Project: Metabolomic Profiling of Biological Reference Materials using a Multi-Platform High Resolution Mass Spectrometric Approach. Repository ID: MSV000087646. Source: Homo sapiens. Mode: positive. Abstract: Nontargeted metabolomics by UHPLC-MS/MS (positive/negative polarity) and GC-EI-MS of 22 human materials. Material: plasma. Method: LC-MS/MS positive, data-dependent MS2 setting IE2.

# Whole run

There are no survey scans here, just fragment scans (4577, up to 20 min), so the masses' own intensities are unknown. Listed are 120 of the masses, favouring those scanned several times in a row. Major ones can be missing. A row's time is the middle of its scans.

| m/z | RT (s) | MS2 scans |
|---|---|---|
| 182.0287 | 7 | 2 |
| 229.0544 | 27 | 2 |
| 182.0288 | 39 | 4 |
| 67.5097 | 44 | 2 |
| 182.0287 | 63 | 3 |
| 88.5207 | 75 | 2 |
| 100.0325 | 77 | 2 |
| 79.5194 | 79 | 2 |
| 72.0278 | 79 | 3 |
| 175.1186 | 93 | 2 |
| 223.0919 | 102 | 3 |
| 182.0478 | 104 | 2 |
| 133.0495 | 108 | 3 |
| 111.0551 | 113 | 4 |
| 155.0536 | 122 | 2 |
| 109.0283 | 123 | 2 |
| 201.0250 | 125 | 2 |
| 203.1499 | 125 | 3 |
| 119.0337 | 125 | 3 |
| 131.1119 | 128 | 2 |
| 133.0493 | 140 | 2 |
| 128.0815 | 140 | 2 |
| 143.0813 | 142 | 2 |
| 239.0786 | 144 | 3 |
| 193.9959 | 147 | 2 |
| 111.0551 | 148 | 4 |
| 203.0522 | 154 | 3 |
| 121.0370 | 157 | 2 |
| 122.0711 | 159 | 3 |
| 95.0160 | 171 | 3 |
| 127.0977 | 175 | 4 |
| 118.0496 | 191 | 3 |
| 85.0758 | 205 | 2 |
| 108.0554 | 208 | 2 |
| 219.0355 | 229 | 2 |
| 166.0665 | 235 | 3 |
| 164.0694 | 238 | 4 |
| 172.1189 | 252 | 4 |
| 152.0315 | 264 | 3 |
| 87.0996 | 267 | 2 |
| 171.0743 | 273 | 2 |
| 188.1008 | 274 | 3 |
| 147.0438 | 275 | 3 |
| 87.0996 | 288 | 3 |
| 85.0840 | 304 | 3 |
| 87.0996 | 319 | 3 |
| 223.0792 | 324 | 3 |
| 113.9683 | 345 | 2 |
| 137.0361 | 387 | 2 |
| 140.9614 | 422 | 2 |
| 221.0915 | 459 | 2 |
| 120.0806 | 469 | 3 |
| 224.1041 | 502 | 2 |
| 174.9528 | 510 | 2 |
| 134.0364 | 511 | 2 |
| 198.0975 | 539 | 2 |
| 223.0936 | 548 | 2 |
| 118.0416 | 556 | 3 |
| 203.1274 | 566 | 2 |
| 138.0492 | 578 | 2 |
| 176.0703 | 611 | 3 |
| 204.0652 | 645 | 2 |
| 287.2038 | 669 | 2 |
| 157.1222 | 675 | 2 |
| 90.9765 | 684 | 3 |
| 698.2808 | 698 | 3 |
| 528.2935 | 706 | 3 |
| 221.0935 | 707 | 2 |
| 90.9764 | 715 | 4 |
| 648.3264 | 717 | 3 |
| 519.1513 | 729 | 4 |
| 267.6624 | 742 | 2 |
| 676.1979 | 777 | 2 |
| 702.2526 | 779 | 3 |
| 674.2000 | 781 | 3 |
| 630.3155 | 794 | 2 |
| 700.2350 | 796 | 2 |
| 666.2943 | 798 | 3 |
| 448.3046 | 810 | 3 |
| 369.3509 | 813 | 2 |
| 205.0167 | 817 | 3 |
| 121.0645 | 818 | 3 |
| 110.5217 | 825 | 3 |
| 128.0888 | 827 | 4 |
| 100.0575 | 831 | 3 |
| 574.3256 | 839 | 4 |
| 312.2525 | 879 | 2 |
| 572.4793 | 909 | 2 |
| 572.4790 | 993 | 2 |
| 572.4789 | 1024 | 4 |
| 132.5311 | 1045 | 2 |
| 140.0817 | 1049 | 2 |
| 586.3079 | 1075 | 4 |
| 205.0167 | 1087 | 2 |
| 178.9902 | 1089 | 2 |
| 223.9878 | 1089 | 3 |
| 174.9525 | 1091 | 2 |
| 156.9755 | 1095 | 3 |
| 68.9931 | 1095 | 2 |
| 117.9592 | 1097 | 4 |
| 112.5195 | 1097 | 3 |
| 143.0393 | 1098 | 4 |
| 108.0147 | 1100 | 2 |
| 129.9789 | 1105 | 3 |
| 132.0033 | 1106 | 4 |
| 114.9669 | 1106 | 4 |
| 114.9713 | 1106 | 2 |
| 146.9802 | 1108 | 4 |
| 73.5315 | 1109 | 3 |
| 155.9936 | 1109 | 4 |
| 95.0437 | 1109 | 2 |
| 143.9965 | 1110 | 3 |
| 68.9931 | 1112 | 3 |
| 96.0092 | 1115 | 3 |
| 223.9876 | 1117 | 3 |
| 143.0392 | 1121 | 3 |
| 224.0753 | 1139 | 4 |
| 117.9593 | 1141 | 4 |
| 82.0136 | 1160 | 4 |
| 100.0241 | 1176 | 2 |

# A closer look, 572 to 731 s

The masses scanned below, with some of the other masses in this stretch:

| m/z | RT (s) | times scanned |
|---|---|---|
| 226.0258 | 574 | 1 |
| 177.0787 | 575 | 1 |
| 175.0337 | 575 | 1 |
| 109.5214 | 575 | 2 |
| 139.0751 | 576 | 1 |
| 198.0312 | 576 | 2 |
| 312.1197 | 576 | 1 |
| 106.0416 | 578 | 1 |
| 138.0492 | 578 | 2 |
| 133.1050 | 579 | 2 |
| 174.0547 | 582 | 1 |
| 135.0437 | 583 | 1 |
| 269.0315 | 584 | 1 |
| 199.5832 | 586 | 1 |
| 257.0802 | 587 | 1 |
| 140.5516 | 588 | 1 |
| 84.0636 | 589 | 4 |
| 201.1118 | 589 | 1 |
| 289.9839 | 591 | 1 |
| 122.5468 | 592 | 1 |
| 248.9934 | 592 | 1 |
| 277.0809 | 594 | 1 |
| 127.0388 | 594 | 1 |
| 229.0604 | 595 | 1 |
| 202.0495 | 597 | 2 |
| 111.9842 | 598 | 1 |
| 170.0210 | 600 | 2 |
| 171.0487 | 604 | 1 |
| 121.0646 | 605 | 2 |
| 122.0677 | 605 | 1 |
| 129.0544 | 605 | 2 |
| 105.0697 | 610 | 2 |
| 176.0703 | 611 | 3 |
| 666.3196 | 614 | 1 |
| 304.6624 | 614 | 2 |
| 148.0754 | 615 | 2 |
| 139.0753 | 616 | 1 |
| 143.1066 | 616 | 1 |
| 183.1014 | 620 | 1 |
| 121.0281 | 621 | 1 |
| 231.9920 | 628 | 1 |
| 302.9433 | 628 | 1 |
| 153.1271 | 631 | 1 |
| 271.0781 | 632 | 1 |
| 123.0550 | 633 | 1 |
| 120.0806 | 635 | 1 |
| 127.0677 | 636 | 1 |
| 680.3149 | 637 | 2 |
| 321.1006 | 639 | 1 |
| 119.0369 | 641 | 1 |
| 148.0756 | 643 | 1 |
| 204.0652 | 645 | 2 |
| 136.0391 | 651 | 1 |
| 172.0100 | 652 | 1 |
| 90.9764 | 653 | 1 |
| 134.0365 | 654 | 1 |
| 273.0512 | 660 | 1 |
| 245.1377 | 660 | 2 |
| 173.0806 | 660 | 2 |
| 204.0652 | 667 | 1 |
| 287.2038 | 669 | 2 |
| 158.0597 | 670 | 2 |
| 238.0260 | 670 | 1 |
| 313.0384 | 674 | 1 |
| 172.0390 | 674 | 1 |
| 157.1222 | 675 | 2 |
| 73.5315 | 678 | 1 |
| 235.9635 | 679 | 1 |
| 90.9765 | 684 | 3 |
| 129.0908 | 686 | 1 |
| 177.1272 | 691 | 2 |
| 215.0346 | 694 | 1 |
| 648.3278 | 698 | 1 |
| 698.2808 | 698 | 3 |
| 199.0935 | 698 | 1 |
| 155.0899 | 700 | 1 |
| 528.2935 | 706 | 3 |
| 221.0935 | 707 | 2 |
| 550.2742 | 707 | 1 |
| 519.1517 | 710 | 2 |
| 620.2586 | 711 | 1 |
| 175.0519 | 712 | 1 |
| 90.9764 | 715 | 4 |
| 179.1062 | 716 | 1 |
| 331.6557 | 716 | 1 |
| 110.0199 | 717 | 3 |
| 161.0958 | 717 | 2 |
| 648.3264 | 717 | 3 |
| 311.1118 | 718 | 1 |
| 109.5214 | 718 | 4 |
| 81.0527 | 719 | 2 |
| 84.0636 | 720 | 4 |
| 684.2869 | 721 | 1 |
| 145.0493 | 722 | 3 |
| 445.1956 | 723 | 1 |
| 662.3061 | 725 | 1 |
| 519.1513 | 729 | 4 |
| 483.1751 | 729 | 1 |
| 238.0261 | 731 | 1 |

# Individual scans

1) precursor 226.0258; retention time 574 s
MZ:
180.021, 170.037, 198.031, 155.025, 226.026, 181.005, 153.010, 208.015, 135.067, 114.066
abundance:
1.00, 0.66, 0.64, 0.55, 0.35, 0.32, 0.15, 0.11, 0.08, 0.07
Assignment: Ion formula C10H9ClNO3+; adduct and structure open. (p = 0.95).
Fragment ions: 153.010 = C8H6ClO+ (C2H3NO2 lost) | 155.025 = C8H8ClO+ (C2HNO2 lost) | 170.037 = C8H9ClNO+ (C2O2 lost) | 180.021 = C9H7ClNO+ (CH2O2 lost) | 181.005 = C9H6ClO2+ (CH3NO lost) | 198.031 = C9H9ClNO2+ (CO lost) | 208.015 = C10H7ClNO2+ (H2O lost) | 226.026 = C10H9ClNO3+ precursor

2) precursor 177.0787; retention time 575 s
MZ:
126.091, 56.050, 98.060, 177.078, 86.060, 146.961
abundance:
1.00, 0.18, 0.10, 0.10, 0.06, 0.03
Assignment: Ion formula C7H14ClN2O+; adduct and structure open. Possibly formed in the source. (p = 0.93).
Fragment ions: 56.050 = C3H6N+ | 86.060 = C4H8NO+ (C3H6ClN lost) | 98.060 = C5H8NO+ (C2H6ClN lost) | 126.091 = C7H12NO+ (H2ClN lost) | 177.078 = C7H14ClN2O+ precursor

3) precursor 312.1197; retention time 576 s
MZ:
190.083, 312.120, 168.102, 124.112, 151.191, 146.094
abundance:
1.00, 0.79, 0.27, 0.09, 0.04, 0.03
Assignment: [M+Na]+ of C16H19NO4: Benzoylecgonine, CN1C2CCC1C(C(=O)O)C(OC(=O)c1ccccc1)C2. (p = 0.93). Likely class: Benzene and substituted derivatives.
Fragment ions: 124.112 = C8H14N+ | 168.102 = C9H14NO2+ (*C1CC2CCC(C1C(=O)O)N2C) | 190.083 = C9H13NNaO2+ | 312.120 = C16H19NNaO4+ precursor
Candidates for C16H19NO4 [M+Na]+, with the chance of each: Benzoylecgonine, CN1C2CCC1C(C(=O)O)C(OC(=O)c1ccccc1)C2 (93%) | not listed (7%)

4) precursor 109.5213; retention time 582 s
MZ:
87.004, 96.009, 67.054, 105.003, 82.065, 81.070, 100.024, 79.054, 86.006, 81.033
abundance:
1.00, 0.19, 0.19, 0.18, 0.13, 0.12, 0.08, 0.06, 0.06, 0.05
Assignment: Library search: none. No formula scored well.

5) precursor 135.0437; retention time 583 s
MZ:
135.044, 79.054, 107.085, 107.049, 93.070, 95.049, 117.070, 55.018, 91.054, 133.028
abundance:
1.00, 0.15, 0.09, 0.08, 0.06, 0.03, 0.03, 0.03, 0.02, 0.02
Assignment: Ion formula C8H7O2+; adduct and structure open. (p = 1.00).
Fragment ions: 55.018 = C3H3O+ (C5H4O lost) | 79.054 = C6H7+ (C2O2 lost) | 91.054 = C7H7+ (CO2 lost) | 107.049 = C7H7O+ (CO lost) | 135.044 = C8H7O2+ precursor

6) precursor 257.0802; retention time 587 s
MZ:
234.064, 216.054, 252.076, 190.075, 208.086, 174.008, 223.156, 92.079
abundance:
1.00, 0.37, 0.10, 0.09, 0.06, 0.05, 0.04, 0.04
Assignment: Likely calcium adduct ion: CaC9H17N2O4+. (p = 0.66)

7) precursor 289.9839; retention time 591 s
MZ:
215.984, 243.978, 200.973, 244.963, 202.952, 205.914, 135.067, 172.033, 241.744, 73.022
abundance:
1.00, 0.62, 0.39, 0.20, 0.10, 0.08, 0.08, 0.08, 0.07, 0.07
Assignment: Reads as inorganic or metal-containing ion. (p = 0.80)

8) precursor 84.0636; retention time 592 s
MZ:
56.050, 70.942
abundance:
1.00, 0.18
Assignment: C4H7N2+; most likely C4H6N2 as [M+H]+. No structure assigned. What was isolated is the M+1 isotope of that ion. (p = 0.90)

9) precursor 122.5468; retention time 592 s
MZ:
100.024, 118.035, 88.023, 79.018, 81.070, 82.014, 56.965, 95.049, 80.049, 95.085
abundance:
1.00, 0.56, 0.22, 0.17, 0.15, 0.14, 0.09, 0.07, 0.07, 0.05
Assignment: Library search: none. No formula scored well.

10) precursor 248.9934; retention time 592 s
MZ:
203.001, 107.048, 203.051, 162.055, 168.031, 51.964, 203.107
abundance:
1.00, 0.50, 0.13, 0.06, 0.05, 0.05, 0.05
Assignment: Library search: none. Ranked ion formulas (unconfirmed): C7H7Cl2N4O2+, score 0.21.

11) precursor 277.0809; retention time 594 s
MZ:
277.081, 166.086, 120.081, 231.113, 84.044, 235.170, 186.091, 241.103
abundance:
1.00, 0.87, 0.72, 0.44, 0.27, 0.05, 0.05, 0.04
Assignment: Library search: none. No formula scored well. Small ions: 120.081 C8H10N+, 84.044 C4H6NO+. Commonly read as 120.081 (phenylalanine immonium), 84.044 (glutamate or glutamine fragment), though other structures fit.

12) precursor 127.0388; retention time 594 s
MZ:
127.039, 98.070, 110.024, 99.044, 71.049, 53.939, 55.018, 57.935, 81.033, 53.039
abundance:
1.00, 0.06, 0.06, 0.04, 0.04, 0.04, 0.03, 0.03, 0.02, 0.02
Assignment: Ion formula C6H7O3+; adduct and structure open.

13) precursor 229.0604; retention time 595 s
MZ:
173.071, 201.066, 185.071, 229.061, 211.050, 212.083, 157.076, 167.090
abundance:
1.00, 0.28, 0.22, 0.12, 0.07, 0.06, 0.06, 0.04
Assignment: C12H9N2O3+; most likely C12H8N2O3 as [M+H]+. No structure assigned. (p = 0.84).
Fragment ions: 157.076 = C10H9N2+ (C2O3 lost) | 173.071 = C10H9N2O+ (C2O2 lost) | 185.071 = C11H9N2O+ (CO2 lost) | 201.066 = C11H9N2O2+ (CO lost) | 211.050 = C12H7N2O2+ (H2O lost) | 229.061 = C12H9N2O3+ precursor

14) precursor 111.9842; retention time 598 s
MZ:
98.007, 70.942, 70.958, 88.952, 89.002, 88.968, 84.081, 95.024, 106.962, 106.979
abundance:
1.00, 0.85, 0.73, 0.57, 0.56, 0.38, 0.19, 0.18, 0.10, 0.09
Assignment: Reads as inorganic or metal-containing ion. (p = 0.80)

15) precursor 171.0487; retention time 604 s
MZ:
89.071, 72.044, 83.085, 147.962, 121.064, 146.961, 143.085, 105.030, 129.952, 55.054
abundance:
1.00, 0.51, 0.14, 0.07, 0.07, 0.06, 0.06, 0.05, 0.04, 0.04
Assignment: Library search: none. No formula scored well. Small ions: 121.064 C8H9O+, 83.085 C6H11+.

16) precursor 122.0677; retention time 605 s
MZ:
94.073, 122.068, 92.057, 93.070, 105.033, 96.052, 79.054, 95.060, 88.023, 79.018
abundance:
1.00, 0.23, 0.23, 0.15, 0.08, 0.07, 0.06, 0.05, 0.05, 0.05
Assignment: Ion formula C8H9O+; adduct and structure open. What was isolated is the M+1 isotope of that ion.

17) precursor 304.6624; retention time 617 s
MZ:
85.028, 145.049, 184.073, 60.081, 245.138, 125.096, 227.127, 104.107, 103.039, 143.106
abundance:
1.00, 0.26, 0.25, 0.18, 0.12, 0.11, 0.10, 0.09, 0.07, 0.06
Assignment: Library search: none. No formula scored well. Small ions: 104.107 C5H14NO+, 103.039 C4H7O3+, 85.028 C4H5O2+, 60.081 C3H10N+. Commonly read as 85.028 (the acylcarnitine marker), though other structures fit.

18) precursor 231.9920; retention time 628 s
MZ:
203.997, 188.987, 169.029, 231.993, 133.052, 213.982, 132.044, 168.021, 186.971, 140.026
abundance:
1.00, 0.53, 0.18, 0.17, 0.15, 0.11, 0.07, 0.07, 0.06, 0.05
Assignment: C9H8Cl2NO2+; most likely C9H7Cl2NO2 as [M+H]+. No structure assigned. (p = 0.71).
Fragment ions: 132.044 = C8H6NO+ (CH2Cl2O lost) | 133.052 = C8H7NO+• | 140.026 = C7H7ClN+ (C2HClO2 lost) | 168.021 = C8H7ClNO+ (CHClO lost) | 169.029 = C8H8ClNO+• | 186.971 = C8H5Cl2O+ (CH3NO lost) | 188.987 = C8H7Cl2O+ (HNCO lost) | 203.997 = C8H8Cl2NO+ (CO lost) | 213.982 = C9H6Cl2NO+ (H2O lost) | 231.993 = C9H8Cl2NO2+ precursor
Candidates, with the chance of each: 5,7-dichloro-6-hydroxy-3,4-dihydro-2H-isoquinolin-1-one, O=C1NCCc2c1cc(Cl)c(O)c2Cl as [M+H]+ (15%) | O=C1NCCc2cc(Cl)c(O)c(Cl)c21 as [M+H]+ (in silico) (6%) | NC(Cc1cc(Cl)c(O)c(Cl)c1)C(=O)O as [M+H-H2O]+ (4%) | not listed (75%)

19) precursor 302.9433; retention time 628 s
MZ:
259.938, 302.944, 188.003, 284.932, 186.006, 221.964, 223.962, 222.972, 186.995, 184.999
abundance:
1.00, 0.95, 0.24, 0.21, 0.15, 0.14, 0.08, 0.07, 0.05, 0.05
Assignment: Reads as inorganic or metal-containing ion. (p = 0.65)

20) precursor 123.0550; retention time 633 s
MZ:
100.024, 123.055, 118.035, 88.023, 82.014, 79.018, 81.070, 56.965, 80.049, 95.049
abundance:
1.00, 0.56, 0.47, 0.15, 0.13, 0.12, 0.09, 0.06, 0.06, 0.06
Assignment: Ion formula probably C6H7N2O+. Some main peaks are unassigned, so the spectrum may be mixed.

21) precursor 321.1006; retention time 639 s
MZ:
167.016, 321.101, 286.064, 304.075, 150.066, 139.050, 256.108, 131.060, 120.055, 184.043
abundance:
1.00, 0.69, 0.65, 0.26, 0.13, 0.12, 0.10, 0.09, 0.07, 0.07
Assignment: C14H17N4O3S+; most likely C14H16N4O3S as [M+H]+. No structure assigned. (p = 0.97).
Fragment ions: 120.055 = C6H6N3+ | 131.060 = C8H7N2+ | 139.050 = C6H7N2O2+ | 150.066 = C7H8N3O+ | 167.016 = C8H7O2S+ | 184.043 = C8H10NO2S+ | 256.108 = C14H14N3O2+ (H3NOS lost) | 286.064 = C14H12N3O2S+ (H2O + NH3 lost) | 304.075 = C14H14N3O3S+ (NH3 lost) | 321.101 = C14H17N4O3S+ precursor
Candidates for C14H16N4O3S [M+H]+, with the chance of each: Cc1cnc(C(=O)NCCc2ccc(S(N)(=O)=O)cc2)cn1 (48%) | Cc1cncc(C(=O)NCCc2ccc(S(N)(=O)=O)cc2)n1 (14%) | not listed (38%)

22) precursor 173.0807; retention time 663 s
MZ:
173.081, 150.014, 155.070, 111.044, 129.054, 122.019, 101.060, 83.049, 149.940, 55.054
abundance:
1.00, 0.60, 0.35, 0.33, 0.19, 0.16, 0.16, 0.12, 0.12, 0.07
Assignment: Ion formula C8H13O4+; adduct and structure open. (p = 0.96).
Fragment ions: 55.054 = C4H7+ | 83.049 = C5H7O+ (C3H6O3 lost) | 101.060 = C5H9O2+ (C3H4O2 lost) | 111.044 = C6H7O2+ (C2H6O2 lost) | 129.054 = C6H9O3+ (C2H4O lost) | 155.070 = C8H11O3+ (H2O lost) | 173.081 = C8H13O4+ precursor
Candidates, with the chance of each: 6-(2-hydroxyethoxy)-6-oxohexanoic acid, O=C(O)CCCCC(=O)OCCO as [M+H-H2O]+ (35%) | 1,4-dioxecane-5,10-dione, O=C1CCCCC(=O)OCCO1 as [M+H]+ (21%) | not listed (44%)

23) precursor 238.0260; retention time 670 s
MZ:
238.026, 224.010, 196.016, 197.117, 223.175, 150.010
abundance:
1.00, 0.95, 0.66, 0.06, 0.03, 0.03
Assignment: C11H9ClNO3+; most likely C11H8ClNO3 as [M+H]+. No structure assigned. (p = 1.00).
Fragment ions: 196.016 = C9H7ClNO2+ (C2H2O lost) | 224.010 = C10H7ClNO3+ (CH2 lost) | 238.026 = C11H9ClNO3+ precursor
Candidates for C11H8ClNO3 [M+H]+, with the chance of each: methyl 1-chloro-4-hydroxyisoquinoline-3-carboxylate, COC(=O)c1nc(Cl)c2ccccc2c1O (8%) | methyl 3-chloro-4-oxo-1H-quinoline-2-carboxylate, COC(=O)c1[nH]c2ccccc2c(=O)c1Cl (6%) | COC(=O)c1nc2ccccc2c(Cl)c1O (in silico) (3%) | not listed (83%)

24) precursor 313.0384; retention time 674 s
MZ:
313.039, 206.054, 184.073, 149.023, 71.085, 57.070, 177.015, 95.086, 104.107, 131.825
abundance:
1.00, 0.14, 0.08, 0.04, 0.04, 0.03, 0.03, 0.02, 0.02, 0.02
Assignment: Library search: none. No formula scored well. Small ions: 104.107 C5H14NO+, 95.086 C7H11+, 71.085 C5H11+, 57.070 C4H9+.

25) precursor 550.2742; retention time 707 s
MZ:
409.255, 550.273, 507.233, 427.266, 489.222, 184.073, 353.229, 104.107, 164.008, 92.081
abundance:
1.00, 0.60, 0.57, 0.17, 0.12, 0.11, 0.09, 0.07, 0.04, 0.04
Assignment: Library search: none. Ranked ion formulas (unconfirmed): C27H40N3O9+, score 0.21. Mass differences fit C2H8NO4P to 409.255. Small ions: 104.107 C5H14NO+.

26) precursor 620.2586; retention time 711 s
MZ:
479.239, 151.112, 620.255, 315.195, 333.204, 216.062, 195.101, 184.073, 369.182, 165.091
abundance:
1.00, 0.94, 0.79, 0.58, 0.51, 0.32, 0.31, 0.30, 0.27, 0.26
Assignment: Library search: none. Ranked ion formulas (unconfirmed): C33H38N3O9+, score 0.11. Mass differences fit C2H8NO4P to 479.239. Small ions: 165.091 C10H13O2+, 151.112 C10H15O+.

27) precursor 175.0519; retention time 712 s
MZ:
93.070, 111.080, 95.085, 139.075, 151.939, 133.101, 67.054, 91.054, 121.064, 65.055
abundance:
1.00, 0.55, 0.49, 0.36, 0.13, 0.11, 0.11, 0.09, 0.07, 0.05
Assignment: C8H12ClO2+; most likely C8H11ClO2 as [M+H]+. No structure assigned. (p = 0.77).
Fragment ions: 67.054 = C5H7+ | 91.054 = C7H7+ | 93.070 = C7H9+ (CH3ClO2 lost) | 95.085 = C7H11+ (CHClO2 lost) | 111.080 = C7H11O+ (CHClO lost) | 121.064 = C8H9O+ | 139.075 = C8H11O2+ (HCl lost)
Candidates for C8H11ClO2 [M+H]+, with the chance of each: 3-(chloromethyl)-3,4,5-trimethylfuran-2-one, CC1=C(C)C(C)(CCl)C(=O)O1 (20%) | CC(Cl)CC=C1CCC(=O)O1 (in silico) (3%) | not listed (77%)

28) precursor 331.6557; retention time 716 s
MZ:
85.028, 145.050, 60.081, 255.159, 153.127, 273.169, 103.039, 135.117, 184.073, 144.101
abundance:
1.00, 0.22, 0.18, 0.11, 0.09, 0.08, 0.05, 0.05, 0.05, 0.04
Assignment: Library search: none. No formula scored well. Small ions: 103.039 C4H7O3+, 85.028 C4H5O2+, 60.081 C3H10N+. Commonly read as 85.028 (the acylcarnitine marker), though other structures fit.

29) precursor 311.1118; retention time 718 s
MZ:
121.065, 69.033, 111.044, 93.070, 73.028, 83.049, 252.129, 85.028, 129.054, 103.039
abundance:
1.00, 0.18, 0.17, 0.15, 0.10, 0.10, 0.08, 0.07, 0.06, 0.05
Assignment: Ion formula C15H19O7+; adduct and structure open. (p = 0.98).
Fragment ions: 69.033 = C4H5O+ | 73.028 = C3H5O2+ | 83.049 = C5H7O+ | 85.028 = C4H5O2+ | 93.070 = C7H9+ | 103.039 = C4H7O3+ | 111.044 = C6H7O2+ | 121.065 = C8H9O+ | 129.054 = C6H9O3+

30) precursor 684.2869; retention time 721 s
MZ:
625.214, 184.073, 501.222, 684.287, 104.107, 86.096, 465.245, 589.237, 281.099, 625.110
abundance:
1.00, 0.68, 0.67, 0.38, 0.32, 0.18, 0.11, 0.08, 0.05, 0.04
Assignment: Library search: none. Ranked ion formulas (unconfirmed): C36H43N3NaO9+, score 0.21. Mass differences fit C3H9N to 625.214. Small ions: 104.107 C5H14NO+, 86.096 C5H12N+. Commonly read as 104.107 (choline), though other structures fit.

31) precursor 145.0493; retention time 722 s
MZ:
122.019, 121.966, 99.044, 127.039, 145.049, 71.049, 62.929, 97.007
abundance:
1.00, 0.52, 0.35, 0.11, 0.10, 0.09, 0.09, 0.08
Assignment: Ion formula C6H9O4+; adduct and structure open. Some main peaks are unassigned, so the spectrum may be mixed.

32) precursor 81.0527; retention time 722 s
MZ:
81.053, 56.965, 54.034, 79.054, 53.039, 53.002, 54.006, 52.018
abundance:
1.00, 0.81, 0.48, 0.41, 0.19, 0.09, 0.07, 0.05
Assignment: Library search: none. No formula scored well.

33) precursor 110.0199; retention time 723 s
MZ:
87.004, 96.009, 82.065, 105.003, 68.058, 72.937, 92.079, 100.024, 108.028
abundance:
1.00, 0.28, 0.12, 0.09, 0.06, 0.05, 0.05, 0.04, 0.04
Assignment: Reads as inorganic or metal-containing ion. (p = 0.92)

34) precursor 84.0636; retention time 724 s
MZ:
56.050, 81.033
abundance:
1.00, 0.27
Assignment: Ion formula probably C4H7N2+. What was isolated is the M+1 isotope of that ion. (p = 0.81)

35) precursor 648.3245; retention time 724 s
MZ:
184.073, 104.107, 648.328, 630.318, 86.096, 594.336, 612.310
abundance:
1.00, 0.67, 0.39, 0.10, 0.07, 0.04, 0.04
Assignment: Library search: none. Ranked ion formulas (unconfirmed): C36H46N3O8+, score 0.09. Small ions: 104.107 C5H14NO+, 86.096 C5H12N+. Commonly read as 104.107 (choline), though other structures fit.

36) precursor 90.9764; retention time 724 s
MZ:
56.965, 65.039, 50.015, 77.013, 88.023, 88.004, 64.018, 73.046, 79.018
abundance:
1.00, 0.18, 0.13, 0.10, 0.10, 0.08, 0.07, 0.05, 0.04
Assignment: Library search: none. No formula scored well.

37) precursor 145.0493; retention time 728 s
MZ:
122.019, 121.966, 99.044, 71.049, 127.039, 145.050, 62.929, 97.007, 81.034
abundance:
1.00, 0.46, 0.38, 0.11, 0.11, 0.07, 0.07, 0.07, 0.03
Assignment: Ion formula C6H9O4+; adduct and structure open. Some main peaks are unassigned, so the spectrum may be mixed.

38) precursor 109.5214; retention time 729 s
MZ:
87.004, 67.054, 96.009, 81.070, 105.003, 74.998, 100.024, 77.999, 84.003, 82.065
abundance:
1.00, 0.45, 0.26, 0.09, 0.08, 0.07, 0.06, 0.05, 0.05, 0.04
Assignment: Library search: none. No formula scored well.

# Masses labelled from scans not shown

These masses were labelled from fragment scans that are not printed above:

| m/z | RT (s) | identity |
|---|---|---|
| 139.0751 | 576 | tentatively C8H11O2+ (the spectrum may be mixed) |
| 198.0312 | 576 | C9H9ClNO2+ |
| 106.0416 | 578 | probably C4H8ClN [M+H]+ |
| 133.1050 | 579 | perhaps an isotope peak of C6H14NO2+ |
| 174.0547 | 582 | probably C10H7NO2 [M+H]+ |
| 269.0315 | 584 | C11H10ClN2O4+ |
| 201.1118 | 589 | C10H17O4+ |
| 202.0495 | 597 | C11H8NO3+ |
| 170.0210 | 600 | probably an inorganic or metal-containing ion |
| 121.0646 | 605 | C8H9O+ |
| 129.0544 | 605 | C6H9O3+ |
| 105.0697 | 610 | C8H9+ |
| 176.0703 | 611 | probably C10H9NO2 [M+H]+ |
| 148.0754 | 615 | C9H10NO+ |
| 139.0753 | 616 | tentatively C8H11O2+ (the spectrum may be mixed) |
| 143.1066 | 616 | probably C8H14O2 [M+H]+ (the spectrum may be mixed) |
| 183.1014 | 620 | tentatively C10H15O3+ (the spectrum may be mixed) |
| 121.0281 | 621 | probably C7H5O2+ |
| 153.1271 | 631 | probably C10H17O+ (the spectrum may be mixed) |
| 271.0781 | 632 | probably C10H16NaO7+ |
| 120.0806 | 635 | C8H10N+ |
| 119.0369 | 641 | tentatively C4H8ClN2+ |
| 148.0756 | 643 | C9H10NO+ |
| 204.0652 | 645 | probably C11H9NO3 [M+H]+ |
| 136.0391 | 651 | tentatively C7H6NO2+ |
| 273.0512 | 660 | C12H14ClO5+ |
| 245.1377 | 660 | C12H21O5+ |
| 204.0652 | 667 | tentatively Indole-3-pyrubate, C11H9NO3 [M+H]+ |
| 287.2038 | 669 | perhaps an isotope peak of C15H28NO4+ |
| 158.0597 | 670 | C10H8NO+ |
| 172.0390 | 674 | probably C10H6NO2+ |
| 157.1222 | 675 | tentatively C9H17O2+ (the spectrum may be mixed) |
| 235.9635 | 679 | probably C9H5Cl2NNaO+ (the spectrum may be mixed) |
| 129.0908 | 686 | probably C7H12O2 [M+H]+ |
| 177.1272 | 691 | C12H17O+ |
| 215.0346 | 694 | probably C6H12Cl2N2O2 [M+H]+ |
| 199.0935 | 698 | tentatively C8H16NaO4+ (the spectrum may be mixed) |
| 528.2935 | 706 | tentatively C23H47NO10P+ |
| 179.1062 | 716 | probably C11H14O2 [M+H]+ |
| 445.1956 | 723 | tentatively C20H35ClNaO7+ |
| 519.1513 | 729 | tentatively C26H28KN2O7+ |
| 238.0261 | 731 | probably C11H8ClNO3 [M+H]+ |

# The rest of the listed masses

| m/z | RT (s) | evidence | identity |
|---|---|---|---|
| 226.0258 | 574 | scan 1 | C10H9ClNO3+ |
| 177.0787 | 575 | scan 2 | probably C7H14ClN2O+ |
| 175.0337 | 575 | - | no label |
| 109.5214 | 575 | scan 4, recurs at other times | no label (perhaps background, or a peak's tail) |
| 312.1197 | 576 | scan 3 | Benzoylecgonine, C16H19NO4 [M+Na]+ |
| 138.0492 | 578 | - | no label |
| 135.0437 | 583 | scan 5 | C8H7O2+ |
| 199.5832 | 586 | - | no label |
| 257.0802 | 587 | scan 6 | probably a calcium adduct ion |
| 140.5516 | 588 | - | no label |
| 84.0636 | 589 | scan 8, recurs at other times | perhaps an isotope peak of C4H7N2+ (perhaps background, or a peak's tail) |
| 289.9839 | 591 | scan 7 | probably an inorganic or metal-containing ion |
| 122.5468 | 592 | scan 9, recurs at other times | no label (perhaps background, or a peak's tail) |
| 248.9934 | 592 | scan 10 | no label |
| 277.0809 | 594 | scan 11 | no label |
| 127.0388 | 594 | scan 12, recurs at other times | probably C6H7O3+ (perhaps background, or a peak's tail) |
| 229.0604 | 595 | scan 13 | probably C12H8N2O3 [M+H]+ |
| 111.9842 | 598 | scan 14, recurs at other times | probably an inorganic or metal-containing ion (perhaps background, or a peak's tail) |
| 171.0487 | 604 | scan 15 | no label |
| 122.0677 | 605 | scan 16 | perhaps an isotope peak of C8H9O+ |
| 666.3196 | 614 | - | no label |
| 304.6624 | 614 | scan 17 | no label |
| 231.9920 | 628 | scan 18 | probably C9H7Cl2NO2 [M+H]+ |
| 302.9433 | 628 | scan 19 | probably an inorganic or metal-containing ion |
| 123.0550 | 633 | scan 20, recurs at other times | tentatively C6H7N2O+ (the spectrum may be mixed) (perhaps background, or a peak's tail) |
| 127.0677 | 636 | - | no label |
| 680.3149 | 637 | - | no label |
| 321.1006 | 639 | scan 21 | probably C14H16N4O3S [M+H]+ |
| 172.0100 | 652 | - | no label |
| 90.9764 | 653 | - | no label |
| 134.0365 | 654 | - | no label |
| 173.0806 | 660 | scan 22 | C8H13O4+ |
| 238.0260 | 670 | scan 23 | probably C11H8ClNO3 [M+H]+ |
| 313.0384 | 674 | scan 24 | no label |
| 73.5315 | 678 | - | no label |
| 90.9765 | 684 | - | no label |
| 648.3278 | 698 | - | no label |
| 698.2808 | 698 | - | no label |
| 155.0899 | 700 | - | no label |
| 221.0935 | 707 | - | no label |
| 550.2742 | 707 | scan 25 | no label |
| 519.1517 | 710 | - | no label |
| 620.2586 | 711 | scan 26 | no label |
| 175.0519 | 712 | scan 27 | probably C8H11ClO2 [M+H]+ |
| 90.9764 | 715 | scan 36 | no label |
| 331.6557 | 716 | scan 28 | no label |
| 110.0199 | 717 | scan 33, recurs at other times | probably an inorganic or metal-containing ion (perhaps background, or a peak's tail) |
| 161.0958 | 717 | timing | probably [M+H-H2O]+ of the molecule that gives 179.1062 (C11H14O2) |
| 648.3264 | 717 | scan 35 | no label |
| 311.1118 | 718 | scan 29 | C15H19O7+ |
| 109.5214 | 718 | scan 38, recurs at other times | no label (perhaps background, or a peak's tail) |
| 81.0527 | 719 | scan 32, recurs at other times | no label (perhaps background, or a peak's tail) |
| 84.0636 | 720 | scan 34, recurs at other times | perhaps an isotope peak of C4H7N2+ (perhaps background, or a peak's tail) |
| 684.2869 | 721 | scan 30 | no label |
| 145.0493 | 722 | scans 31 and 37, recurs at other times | probably C6H9O4+ (the spectrum may be mixed) (perhaps background, or a peak's tail) |
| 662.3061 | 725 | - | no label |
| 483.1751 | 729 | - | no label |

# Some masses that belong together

- At 716 s, 2 masses probably come from one molecule, C11H14O2: 179.1062 [M+H]+ and 161.0958 [M+H-H2O]+.